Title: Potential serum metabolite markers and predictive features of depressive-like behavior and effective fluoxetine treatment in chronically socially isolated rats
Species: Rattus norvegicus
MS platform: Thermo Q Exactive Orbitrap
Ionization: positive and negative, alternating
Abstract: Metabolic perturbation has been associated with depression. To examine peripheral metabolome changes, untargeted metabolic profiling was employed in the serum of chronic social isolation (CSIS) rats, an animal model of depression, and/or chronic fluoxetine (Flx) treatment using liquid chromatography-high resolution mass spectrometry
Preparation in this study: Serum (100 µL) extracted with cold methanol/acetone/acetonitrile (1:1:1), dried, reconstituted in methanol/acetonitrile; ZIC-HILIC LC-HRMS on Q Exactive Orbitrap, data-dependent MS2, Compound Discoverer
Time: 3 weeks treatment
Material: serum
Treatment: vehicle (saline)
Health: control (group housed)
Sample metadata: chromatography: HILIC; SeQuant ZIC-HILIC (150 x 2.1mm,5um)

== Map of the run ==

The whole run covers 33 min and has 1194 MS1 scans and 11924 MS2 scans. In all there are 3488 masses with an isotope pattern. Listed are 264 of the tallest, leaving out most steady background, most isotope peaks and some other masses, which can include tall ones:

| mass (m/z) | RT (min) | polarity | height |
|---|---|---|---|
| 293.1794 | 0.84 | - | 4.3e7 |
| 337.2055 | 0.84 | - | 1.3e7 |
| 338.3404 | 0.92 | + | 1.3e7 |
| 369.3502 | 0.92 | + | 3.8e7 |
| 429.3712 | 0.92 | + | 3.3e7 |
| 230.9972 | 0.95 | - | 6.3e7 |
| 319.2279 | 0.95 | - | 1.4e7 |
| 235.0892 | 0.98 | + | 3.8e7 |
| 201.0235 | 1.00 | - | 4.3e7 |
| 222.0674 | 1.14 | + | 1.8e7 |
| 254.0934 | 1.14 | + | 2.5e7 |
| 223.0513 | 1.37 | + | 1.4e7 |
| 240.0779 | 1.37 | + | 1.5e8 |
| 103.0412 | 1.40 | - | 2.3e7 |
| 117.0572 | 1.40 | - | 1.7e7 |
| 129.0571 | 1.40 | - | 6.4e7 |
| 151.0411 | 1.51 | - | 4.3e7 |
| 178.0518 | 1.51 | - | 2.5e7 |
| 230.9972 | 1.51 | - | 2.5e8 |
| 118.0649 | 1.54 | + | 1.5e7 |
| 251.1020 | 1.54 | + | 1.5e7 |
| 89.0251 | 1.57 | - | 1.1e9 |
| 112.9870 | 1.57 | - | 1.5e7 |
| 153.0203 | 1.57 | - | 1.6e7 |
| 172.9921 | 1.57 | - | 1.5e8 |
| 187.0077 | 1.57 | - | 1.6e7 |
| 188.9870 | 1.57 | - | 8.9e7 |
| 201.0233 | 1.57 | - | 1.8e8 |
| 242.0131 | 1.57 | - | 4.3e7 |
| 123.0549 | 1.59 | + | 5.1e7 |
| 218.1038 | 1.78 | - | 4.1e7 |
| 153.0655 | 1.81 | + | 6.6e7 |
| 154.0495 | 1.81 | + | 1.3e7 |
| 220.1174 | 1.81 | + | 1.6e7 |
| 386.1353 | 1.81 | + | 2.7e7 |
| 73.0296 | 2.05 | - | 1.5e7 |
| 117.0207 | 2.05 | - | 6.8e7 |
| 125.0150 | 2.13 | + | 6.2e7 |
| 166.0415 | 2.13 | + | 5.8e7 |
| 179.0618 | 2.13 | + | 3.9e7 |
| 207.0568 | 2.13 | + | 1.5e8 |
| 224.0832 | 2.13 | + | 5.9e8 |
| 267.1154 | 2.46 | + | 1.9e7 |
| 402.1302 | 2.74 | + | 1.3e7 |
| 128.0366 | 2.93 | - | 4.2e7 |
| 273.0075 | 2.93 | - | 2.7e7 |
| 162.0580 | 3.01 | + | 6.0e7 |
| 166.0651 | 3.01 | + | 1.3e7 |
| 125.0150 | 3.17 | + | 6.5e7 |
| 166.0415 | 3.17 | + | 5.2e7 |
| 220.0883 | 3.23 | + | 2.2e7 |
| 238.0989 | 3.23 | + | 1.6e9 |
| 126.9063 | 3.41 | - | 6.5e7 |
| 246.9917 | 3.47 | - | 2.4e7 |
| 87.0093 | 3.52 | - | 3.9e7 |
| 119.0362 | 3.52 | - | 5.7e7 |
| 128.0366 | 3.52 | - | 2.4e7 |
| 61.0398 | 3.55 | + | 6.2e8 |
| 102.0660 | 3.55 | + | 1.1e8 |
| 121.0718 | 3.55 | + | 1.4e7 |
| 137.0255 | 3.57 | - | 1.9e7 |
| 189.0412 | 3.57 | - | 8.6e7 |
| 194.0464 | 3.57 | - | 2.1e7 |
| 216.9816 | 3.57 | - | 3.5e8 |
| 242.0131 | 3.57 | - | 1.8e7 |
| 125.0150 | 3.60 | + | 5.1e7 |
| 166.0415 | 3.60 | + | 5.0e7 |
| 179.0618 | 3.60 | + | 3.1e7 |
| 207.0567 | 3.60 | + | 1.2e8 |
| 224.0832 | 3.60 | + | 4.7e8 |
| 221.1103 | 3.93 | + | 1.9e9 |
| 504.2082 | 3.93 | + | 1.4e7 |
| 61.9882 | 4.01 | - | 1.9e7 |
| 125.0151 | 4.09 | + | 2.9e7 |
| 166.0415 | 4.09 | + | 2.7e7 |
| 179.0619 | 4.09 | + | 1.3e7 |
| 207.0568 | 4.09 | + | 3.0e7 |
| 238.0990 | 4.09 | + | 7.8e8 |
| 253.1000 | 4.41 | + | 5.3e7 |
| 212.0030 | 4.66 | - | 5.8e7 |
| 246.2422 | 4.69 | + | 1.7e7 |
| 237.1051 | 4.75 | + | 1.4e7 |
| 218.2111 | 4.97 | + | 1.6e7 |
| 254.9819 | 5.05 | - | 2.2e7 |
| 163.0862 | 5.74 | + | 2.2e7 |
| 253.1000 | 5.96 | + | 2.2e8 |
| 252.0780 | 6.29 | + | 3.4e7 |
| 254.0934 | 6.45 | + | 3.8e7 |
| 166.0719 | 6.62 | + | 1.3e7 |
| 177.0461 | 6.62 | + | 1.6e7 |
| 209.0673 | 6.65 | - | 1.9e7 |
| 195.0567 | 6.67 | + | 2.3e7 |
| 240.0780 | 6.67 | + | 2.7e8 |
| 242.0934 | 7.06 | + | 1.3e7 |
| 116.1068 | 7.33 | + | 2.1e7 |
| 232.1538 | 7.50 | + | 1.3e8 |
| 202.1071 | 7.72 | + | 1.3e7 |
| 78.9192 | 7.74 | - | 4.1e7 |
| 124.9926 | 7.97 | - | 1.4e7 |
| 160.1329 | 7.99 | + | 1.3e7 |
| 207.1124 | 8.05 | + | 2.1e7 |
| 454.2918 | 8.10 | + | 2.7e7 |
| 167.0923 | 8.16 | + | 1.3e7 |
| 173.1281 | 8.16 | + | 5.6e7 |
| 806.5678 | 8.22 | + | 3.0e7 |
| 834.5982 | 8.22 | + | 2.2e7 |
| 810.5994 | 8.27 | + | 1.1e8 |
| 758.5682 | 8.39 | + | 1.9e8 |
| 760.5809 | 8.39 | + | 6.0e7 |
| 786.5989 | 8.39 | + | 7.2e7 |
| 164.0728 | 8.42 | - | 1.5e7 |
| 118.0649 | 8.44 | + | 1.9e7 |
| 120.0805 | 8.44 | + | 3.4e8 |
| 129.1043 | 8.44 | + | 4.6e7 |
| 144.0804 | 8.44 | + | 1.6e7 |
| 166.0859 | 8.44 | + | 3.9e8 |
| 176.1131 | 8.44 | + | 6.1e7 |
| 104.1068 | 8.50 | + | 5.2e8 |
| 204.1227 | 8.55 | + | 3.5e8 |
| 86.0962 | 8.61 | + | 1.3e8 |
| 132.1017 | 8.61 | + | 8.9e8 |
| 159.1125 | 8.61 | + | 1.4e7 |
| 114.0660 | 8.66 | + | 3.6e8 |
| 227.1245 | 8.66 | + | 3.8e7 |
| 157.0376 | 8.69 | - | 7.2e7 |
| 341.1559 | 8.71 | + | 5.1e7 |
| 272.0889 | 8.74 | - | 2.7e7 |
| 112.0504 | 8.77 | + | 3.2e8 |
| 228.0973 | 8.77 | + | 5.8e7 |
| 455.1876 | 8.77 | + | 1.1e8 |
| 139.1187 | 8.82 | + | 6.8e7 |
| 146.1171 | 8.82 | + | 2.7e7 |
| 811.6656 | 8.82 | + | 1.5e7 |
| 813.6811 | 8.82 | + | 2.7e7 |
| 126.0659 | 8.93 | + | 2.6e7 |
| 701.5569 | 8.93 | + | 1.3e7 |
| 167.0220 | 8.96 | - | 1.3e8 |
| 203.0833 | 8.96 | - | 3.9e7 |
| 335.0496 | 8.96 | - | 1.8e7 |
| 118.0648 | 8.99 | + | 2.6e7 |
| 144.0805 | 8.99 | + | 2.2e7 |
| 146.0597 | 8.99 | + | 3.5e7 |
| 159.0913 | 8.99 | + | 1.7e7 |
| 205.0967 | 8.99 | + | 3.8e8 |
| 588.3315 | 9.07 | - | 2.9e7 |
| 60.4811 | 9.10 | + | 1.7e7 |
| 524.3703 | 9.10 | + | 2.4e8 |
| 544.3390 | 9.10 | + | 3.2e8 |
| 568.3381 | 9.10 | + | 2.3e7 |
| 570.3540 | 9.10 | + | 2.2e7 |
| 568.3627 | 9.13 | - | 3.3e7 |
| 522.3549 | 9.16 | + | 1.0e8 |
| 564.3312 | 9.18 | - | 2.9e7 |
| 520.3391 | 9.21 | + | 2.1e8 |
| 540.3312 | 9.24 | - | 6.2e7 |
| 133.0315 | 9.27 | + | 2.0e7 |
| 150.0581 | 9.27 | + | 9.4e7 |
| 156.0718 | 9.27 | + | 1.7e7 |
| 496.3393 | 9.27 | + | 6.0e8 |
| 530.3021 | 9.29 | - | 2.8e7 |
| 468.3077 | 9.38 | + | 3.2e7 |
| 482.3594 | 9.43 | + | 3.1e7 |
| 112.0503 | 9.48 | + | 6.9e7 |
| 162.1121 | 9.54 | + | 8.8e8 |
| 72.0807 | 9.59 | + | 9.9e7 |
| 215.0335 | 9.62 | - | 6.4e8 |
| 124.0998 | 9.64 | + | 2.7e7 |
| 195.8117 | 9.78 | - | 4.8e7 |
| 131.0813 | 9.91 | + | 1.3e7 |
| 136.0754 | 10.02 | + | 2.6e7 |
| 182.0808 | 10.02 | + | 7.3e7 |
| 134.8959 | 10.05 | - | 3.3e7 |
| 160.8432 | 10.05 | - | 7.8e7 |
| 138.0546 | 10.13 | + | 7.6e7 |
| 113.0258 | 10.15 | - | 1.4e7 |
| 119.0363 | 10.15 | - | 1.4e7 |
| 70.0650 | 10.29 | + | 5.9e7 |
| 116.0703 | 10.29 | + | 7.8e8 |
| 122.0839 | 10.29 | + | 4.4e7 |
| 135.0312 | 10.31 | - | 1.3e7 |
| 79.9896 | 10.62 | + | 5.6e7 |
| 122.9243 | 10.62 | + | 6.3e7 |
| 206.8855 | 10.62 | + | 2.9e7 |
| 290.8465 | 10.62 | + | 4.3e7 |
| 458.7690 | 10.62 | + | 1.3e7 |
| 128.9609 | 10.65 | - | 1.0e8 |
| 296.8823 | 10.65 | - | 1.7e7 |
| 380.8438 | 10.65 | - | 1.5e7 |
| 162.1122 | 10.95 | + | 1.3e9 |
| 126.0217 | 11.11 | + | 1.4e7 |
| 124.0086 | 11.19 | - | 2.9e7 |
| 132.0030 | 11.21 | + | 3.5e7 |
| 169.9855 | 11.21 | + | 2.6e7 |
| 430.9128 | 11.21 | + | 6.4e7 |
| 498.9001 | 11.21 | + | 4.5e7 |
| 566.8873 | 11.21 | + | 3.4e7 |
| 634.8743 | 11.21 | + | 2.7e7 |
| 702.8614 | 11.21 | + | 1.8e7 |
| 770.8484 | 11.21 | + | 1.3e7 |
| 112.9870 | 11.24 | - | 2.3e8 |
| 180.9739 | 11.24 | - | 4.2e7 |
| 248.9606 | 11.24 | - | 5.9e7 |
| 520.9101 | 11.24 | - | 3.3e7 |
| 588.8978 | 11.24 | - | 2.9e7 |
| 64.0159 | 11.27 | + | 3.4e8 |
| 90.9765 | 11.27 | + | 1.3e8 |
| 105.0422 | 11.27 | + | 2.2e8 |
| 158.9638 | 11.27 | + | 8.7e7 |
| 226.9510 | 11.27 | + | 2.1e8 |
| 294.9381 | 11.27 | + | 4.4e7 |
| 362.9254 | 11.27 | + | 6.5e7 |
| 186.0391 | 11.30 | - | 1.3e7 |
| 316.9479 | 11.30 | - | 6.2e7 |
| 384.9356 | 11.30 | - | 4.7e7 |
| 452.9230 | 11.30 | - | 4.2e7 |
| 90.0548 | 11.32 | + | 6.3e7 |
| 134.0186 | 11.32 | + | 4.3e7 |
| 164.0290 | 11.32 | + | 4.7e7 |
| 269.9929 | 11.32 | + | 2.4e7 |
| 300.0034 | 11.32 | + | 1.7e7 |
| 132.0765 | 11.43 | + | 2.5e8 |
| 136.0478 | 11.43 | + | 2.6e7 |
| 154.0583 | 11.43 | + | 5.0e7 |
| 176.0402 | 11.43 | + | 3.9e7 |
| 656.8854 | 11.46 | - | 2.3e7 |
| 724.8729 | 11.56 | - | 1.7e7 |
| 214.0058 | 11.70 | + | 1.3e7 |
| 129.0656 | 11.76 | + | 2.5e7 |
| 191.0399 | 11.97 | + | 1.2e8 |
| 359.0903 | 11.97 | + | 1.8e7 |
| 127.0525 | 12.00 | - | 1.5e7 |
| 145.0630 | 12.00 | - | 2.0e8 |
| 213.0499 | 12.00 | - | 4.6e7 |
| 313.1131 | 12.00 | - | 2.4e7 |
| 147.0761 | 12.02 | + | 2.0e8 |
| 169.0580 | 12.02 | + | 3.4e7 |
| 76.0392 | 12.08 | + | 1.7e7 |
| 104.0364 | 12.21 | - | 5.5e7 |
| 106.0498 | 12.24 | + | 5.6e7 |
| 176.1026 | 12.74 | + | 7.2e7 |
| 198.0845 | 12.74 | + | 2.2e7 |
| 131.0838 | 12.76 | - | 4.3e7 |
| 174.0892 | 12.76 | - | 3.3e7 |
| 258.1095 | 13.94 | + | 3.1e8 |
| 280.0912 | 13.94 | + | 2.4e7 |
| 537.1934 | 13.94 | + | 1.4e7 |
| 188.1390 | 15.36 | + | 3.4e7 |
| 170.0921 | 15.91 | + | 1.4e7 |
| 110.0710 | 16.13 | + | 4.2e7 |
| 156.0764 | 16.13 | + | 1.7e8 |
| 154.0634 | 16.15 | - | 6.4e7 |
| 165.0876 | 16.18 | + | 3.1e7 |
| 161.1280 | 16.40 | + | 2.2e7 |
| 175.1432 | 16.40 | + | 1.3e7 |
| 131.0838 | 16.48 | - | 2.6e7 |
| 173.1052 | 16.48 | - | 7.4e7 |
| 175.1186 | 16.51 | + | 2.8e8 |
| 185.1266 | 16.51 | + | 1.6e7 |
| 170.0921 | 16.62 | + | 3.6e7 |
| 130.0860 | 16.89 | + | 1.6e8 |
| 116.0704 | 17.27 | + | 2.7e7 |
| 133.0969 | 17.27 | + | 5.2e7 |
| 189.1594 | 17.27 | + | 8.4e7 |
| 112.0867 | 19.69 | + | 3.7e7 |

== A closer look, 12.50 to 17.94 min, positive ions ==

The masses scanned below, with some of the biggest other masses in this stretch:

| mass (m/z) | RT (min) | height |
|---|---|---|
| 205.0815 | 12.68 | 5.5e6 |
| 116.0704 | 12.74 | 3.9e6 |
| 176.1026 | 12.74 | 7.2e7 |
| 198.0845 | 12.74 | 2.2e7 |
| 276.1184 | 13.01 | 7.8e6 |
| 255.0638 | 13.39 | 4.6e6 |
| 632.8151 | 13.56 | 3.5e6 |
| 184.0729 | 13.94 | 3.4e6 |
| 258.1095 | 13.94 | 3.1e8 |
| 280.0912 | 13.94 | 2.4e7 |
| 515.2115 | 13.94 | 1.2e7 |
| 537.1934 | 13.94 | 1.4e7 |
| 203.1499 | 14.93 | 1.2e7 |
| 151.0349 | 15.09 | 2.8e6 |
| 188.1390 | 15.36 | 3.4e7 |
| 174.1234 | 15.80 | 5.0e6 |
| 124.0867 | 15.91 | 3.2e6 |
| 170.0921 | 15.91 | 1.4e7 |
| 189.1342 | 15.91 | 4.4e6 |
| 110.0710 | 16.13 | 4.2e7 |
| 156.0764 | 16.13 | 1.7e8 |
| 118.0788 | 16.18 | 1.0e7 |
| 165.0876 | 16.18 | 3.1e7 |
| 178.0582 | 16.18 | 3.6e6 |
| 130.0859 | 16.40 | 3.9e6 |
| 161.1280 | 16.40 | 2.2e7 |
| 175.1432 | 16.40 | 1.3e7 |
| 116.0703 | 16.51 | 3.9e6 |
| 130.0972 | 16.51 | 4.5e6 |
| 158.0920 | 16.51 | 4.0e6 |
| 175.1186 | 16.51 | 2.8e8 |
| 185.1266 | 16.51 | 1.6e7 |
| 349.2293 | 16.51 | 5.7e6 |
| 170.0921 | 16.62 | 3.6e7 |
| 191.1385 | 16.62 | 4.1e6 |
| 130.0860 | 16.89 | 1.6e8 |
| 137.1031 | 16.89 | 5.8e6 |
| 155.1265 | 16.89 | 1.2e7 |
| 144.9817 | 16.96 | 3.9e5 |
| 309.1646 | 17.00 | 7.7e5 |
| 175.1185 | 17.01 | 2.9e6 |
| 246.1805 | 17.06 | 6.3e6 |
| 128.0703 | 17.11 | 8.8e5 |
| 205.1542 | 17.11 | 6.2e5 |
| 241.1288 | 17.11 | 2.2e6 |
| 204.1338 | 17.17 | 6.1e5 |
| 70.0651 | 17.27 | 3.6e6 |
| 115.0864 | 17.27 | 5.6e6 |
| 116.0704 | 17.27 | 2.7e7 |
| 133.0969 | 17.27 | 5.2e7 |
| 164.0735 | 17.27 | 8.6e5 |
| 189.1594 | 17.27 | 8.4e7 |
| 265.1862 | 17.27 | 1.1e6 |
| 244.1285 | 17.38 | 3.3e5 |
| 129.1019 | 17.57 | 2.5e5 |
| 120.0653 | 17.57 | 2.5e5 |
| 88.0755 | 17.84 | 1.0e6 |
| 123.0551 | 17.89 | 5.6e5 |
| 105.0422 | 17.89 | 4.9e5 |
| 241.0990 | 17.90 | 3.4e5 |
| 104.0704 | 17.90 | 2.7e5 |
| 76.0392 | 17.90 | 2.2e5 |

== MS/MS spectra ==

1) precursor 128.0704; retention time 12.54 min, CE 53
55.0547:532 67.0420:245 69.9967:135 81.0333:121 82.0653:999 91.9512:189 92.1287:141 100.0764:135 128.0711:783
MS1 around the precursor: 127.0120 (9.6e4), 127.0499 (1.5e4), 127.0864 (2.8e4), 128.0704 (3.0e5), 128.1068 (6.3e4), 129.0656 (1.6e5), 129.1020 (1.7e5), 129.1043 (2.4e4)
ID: Composition C6H10NO2+; not identified further. Confidence 1.00.

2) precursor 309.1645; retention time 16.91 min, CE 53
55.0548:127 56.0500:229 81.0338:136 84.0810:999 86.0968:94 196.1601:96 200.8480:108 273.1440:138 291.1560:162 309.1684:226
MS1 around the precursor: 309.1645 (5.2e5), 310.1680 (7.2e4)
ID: Ion C12H25N2O7+, likely [M+H]+ of C12H24N2O7; structure open. Confidence 0.96.

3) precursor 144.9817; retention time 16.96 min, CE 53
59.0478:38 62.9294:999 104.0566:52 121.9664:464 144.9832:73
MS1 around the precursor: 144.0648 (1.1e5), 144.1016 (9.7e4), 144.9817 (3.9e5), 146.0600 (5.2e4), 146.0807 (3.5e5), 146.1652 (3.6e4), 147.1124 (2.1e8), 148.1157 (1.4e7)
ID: Reads as inorganic or metal-containing ion. Confidence 0.65.

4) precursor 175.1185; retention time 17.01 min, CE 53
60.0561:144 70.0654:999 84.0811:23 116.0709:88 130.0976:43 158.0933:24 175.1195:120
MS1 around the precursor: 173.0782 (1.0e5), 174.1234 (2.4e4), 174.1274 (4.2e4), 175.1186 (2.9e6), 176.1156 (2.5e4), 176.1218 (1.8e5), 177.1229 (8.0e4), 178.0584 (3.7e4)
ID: Neutral formula C6H14N4O2 ([M+H]+); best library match Arginine, SMILES N=C(N)NCCCC(N)C(=O)O. Class: Organic acids and derivatives > Carboxylic acids and derivatives.

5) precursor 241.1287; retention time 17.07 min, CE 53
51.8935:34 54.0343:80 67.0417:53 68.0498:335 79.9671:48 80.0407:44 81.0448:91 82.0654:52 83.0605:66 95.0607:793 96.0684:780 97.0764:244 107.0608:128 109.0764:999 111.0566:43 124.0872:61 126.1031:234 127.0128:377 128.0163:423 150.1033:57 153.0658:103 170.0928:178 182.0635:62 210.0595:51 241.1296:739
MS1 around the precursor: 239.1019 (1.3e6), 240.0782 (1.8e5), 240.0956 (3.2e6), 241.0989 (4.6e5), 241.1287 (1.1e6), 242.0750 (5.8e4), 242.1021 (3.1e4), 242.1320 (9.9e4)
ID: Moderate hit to Anserine, O=C(O)C(Cc1cncn1C)NC(=O)CCN; C10H16N4O3 as [M+H]+. The formula is firmer than the structure. Compound class: Organic acids and derivatives > Peptidomimetics.

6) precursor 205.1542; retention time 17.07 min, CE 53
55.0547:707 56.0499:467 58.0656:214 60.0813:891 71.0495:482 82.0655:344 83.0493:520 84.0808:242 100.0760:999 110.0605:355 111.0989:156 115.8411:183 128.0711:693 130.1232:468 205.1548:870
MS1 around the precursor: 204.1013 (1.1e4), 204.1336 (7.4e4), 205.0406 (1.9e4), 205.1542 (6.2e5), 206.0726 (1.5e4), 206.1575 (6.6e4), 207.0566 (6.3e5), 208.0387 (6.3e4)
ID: Composition C9H21N2O3+; not identified further. Confidence 1.00. Class: Carboxylic acids and derivatives.

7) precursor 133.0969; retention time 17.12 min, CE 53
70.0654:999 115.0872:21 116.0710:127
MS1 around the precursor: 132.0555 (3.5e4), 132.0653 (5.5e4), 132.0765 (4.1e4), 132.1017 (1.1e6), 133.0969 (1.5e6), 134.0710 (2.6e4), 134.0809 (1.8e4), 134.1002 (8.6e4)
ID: Neutral losses: NH3 to 116.0710. Likely Ornithine, NCCCC(N)C(=O)O (C5H12N2O2, [M+H]+). Confidence 0.83. Class: Carboxylic acids and derivatives.
Ranked candidates for C5H12N2O2 [M+H]+:
Ornithine, NCCCC(N)C(=O)O: 0.83
other: 0.17

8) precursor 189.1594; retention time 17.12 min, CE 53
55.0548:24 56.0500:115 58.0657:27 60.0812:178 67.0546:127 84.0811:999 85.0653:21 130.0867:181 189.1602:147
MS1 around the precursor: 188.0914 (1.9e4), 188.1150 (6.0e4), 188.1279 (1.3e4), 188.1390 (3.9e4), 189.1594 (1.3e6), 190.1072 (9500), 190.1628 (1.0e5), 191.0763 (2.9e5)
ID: C9H20N2O2, seen as [M+H]+. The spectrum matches Nepsilon,nepsilon,nepsilon-trimethyllysine, C[N+](C)(C)CCCCC(N)C(=O)[O-] (MSI level 2). Regioisomers cannot be ruled out by MS2. Compound class: Organic acids and derivatives / Carboxylic acids and derivatives.

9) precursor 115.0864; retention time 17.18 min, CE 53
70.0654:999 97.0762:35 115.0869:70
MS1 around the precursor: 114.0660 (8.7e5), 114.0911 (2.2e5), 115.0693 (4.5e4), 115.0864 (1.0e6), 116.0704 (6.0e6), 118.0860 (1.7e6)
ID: Elutes with scan 7, and together they fit one molecule, C5H12N2O2, as [M+H]+ there and [M+H-H2O]+ here. That would make the ion C5H11N2O+.
Ranked candidates:
3-aminopiperidin-2-one, NC1CCCNC1=O as [M+H]+: 0.31
Ornithine, NCCCC(N)C(=O)O as [M+H-H2O]+: 0.28
prolinamide, NC(=O)C1CCCN1 as [M+H]+: 0.07
other: 0.34

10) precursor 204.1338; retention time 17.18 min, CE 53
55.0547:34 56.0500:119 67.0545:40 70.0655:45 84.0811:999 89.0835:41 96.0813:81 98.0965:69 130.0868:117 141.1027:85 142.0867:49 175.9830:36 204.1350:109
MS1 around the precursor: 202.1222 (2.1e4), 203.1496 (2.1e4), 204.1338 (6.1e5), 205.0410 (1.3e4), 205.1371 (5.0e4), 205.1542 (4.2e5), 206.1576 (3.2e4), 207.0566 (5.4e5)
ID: Ion C8H18N3O3+, likely [M+H]+ of C8H17N3O3; structure open. Confidence 0.94. Class: Carboxylic acids and derivatives.
Ranked candidates for C8H17N3O3 [M+H]+:
GK dipeptide, NCCCCC(NC(=O)CN)C(=O)O: 0.30
lysylglycine, NCCCCC(N)C(=O)NCC(=O)O: 0.10
other: 0.60

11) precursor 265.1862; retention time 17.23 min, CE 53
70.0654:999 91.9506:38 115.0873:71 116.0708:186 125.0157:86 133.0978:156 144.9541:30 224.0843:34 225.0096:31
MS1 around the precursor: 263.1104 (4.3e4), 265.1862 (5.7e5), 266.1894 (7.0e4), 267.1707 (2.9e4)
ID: Comes out with scan 7, and together they fit one molecule, C5H12N2O2, as [M+H]+ there and [2M+H]+ here. The ion is then C10H25N4O4+.

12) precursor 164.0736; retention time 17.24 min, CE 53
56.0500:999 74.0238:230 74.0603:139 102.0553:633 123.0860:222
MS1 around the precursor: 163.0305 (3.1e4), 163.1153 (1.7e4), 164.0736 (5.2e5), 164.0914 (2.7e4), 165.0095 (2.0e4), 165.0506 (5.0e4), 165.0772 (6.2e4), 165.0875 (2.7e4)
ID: [M]+ of C6H14NO2S: S-methylmethionine, C[S+](C)CCC(N)C(=O)O. Confidence 0.92. Class: Carboxylic acids and derivatives.
Ranked candidates for C6H14NO2S [M]+:
S-methylmethionine, C[S+](C)CCC(N)C(=O)O: 0.92
other: 0.08

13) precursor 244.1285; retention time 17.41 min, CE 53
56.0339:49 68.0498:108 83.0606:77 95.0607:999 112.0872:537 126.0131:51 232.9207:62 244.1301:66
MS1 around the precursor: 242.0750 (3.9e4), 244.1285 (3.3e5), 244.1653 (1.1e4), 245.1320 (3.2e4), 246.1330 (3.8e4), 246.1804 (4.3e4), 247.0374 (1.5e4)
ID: Ion C10H18N3O4+, likely [M+H]+ of C10H17N3O4; structure open. Confidence 0.99.

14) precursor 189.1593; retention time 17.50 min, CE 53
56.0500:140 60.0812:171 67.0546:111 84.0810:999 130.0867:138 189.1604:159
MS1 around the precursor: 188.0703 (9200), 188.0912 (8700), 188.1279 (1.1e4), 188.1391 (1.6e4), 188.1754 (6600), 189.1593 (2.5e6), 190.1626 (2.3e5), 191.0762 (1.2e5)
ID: [M+H]+ of Nepsilon,nepsilon,nepsilon-trimethyllysine (C9H20N2O2); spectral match. C(=O)([O-])C(N)CCCC[N+](C)(C)C. Compound class: Carboxylic acids and derivatives.

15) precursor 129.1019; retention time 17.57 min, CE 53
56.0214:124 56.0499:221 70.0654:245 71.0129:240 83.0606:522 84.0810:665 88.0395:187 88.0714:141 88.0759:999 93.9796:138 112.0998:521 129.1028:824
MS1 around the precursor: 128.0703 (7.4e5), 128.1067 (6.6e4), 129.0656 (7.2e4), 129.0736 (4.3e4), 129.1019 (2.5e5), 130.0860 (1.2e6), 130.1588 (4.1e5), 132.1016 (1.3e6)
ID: Composition C6H13N2O+; not identified further. Confidence 0.99.

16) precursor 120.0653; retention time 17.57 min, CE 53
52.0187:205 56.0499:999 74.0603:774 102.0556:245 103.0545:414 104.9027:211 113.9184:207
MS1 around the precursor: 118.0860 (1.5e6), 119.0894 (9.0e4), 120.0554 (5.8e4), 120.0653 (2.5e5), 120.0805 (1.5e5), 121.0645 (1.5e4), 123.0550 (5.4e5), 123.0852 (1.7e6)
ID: Ion C4H10NO3+, likely [M+H]+ of C4H9NO3; structure open. Confidence 0.94.
Ranked candidates for C4H9NO3 [M+H]+:
threonine, CC(O)C(N)C(=O)O: 0.37
Homoserine, NC(CCO)C(=O)O: 0.06
other: 0.57

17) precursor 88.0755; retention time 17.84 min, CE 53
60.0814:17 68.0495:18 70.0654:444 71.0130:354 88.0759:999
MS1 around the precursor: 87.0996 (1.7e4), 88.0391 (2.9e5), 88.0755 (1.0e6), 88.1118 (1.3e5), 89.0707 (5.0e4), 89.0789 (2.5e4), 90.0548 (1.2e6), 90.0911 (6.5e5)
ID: Ion C4H10NO+, likely [M+H]+ of C4H9NO; structure open. Confidence 0.93.
Ranked candidates for C4H9NO [M+H]+:
2-(1-Aziridinyl)ethanol, OCCN1CC1: 0.17
pyrrolidin-3-ol, OC1CCNC1: 0.06
Morpholine, C1COCCN1: 0.06
3-aminobutan-2-one, CC(=O)C(C)N: 0.04
other: 0.67

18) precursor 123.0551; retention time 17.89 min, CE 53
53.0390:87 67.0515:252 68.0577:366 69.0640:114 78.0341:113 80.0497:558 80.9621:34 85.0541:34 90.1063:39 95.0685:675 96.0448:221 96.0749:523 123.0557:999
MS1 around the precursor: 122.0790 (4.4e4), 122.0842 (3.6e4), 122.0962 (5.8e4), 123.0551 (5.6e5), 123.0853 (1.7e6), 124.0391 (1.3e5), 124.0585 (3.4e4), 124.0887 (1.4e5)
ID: Neutral losses: HCN to 96.0448, HNCO to 80.0497. Composition C6H7N2O+; not identified further. The spectrum may be mixed.

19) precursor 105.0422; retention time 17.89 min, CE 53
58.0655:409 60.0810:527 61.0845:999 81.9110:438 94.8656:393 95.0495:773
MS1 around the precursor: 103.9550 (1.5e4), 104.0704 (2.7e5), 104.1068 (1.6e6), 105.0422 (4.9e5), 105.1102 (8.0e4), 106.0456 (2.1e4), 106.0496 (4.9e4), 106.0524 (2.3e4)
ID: Best ion formula, uncertain: C4H6N2Na+. This ion alone may not settle the call.

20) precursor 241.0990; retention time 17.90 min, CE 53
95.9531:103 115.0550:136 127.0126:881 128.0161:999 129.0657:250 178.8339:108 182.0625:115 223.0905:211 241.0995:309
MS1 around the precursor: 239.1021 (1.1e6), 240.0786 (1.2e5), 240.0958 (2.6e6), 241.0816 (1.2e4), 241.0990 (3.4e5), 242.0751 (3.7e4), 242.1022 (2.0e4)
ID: Neutral losses: H2O to 223.0905.

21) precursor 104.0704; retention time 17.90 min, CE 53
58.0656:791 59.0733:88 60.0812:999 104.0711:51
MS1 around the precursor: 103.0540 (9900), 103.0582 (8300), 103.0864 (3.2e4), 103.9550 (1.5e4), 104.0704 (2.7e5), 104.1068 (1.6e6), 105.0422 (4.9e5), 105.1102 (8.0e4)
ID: Neutral losses: CO2 to 60.0812, CH2O2 to 58.0656. Ion C4H10NO2+, likely [M+H]+ of C4H9NO2; structure open. Confidence 0.74. The spectrum may be mixed.

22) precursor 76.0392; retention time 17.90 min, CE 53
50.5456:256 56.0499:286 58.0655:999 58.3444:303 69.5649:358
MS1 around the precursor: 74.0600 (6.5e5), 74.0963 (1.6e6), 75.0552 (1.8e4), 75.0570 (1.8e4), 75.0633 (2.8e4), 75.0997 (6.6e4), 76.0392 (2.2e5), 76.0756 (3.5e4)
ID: Composition C2H6NO2+; not identified further. Much of the strong signal is not assigned to this ion.

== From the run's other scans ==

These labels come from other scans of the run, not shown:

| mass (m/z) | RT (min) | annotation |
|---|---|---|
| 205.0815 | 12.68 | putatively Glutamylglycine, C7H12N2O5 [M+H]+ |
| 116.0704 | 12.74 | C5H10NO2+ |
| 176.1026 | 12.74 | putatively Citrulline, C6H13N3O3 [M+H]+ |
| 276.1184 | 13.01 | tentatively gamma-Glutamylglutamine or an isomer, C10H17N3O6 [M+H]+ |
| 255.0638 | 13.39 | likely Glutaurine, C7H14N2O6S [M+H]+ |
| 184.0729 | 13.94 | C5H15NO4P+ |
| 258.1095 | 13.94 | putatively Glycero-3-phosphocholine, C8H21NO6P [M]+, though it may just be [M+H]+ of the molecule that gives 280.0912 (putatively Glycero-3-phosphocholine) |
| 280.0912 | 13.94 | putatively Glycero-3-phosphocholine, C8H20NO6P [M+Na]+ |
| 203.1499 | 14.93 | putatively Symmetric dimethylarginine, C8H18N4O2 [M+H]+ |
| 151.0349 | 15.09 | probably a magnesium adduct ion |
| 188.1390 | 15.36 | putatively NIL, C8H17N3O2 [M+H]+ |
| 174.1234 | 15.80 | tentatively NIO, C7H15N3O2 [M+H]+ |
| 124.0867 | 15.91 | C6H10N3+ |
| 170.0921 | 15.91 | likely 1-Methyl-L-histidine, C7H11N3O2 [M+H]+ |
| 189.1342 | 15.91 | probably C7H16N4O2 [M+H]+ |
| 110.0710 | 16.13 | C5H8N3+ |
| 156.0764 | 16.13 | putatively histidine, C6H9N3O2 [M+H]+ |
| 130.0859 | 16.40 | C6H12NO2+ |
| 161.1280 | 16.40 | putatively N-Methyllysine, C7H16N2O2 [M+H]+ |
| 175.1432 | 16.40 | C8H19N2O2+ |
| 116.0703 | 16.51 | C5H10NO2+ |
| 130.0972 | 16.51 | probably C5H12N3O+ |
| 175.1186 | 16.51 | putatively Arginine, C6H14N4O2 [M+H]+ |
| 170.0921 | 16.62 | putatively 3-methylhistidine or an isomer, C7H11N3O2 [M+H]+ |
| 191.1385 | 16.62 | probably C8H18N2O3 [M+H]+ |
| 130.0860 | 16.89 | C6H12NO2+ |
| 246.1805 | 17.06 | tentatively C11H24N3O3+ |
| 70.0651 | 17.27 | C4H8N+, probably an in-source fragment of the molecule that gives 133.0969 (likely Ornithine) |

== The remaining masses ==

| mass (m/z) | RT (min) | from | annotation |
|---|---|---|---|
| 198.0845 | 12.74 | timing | probably [M+Na]+ of the molecule that gives 176.1026 (putatively Citrulline) |
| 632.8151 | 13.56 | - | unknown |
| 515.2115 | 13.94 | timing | probably [2M+H]+ of the molecule that gives 280.0912 (putatively Glycero-3-phosphocholine) |
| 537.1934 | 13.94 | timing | probably [2M+Na]+ of the molecule that gives 280.0912 (putatively Glycero-3-phosphocholine) |
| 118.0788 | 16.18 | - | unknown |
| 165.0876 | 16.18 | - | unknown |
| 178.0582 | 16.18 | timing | probably [M+Na]+ of the molecule that gives 156.0764 (putatively histidine) |
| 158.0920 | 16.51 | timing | probably [M+H-NH3]+ of the molecule that gives 175.1186 (putatively Arginine) |
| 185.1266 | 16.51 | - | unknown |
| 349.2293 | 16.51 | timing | probably [2M+H]+ of the molecule that gives 175.1186 (putatively Arginine) |
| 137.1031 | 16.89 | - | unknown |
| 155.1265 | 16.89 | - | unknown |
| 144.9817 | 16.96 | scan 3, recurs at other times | probably an inorganic or metal-containing ion (perhaps background, or a peak's tail) |
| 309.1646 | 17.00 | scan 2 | probably C12H24N2O7 [M+H]+ |
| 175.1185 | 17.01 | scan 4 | putatively Arginine, C6H14N4O2 [M+H]+ |
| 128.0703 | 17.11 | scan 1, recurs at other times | C6H10NO2+ (perhaps background, or a peak's tail) |
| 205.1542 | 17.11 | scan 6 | C9H21N2O3+ |
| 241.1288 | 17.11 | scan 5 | tentatively Anserine or an isomer, C10H16N4O3 [M+H]+ |
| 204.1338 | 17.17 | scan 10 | probably C8H17N3O3 [M+H]+ |
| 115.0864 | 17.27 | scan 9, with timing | probably [M+H-H2O]+ of the molecule that gives 133.0969 (likely Ornithine) |
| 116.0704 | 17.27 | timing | probably [M+H-NH3]+ of the molecule that gives 133.0969 (likely Ornithine) |
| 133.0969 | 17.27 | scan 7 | likely Ornithine, C5H12N2O2 [M+H]+ |
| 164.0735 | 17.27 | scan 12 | S-methylmethionine, C6H14NO2S [M]+ |
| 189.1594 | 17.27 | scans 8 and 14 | putatively Nepsilon,nepsilon,nepsilon-trimethyllysine, C9H20N2O2 [M+H]+ |
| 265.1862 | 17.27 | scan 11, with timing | probably [2M+H]+ of the molecule that gives 133.0969 (likely Ornithine) |
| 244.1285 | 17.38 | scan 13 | probably C10H17N3O4 [M+H]+ |
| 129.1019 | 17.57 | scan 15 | C6H13N2O+ |
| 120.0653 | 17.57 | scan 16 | probably C4H9NO3 [M+H]+ |
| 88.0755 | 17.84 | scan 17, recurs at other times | probably C4H9NO [M+H]+ (perhaps background, or a peak's tail) |
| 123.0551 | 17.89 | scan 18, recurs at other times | probably C6H7N2O+ (the spectrum may be mixed) (perhaps background, or a peak's tail) |
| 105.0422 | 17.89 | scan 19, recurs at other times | tentatively C4H6N2Na+ (perhaps background, or a peak's tail) |
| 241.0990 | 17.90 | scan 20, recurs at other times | unknown (perhaps background, or a peak's tail) |
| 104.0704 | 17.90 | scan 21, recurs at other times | probably C4H9NO2 [M+H]+ (the spectrum may be mixed) (perhaps background, or a peak's tail) |
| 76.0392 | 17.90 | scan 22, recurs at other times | probably C2H6NO2+ (the spectrum may be mixed) (perhaps background, or a peak's tail) |

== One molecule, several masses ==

- At 12.74 min, 2 masses probably come from one molecule, putatively Citrulline (C6H13N3O3): 176.1026 [M+H]+ and 198.0845 [M+Na]+.
- At 13.94 min, 3 masses probably come from one molecule, putatively Glycero-3-phosphocholine (C8H20NO6P): 280.0912 [M+Na]+, 515.2115 [2M+H]+ and 537.1934 [2M+Na]+.
- At 16.13 min, 2 masses probably come from one molecule, putatively histidine (C6H9N3O2): 156.0764 [M+H]+ and 178.0582 [M+Na]+.
- At 16.51 min, 3 masses probably come from one molecule, putatively Arginine (C6H14N4O2): 175.1186 [M+H]+, 349.2293 [2M+H]+ and 158.0920 [M+H-NH3]+.
- At 17.27 min, 5 masses probably come from one molecule, likely Ornithine (C5H12N2O2): 133.0969 [M+H]+, 115.0864 [M+H-H2O]+, 265.1862 [2M+H]+, 116.0704 [M+H-NH3]+ and 70.0651 fragment.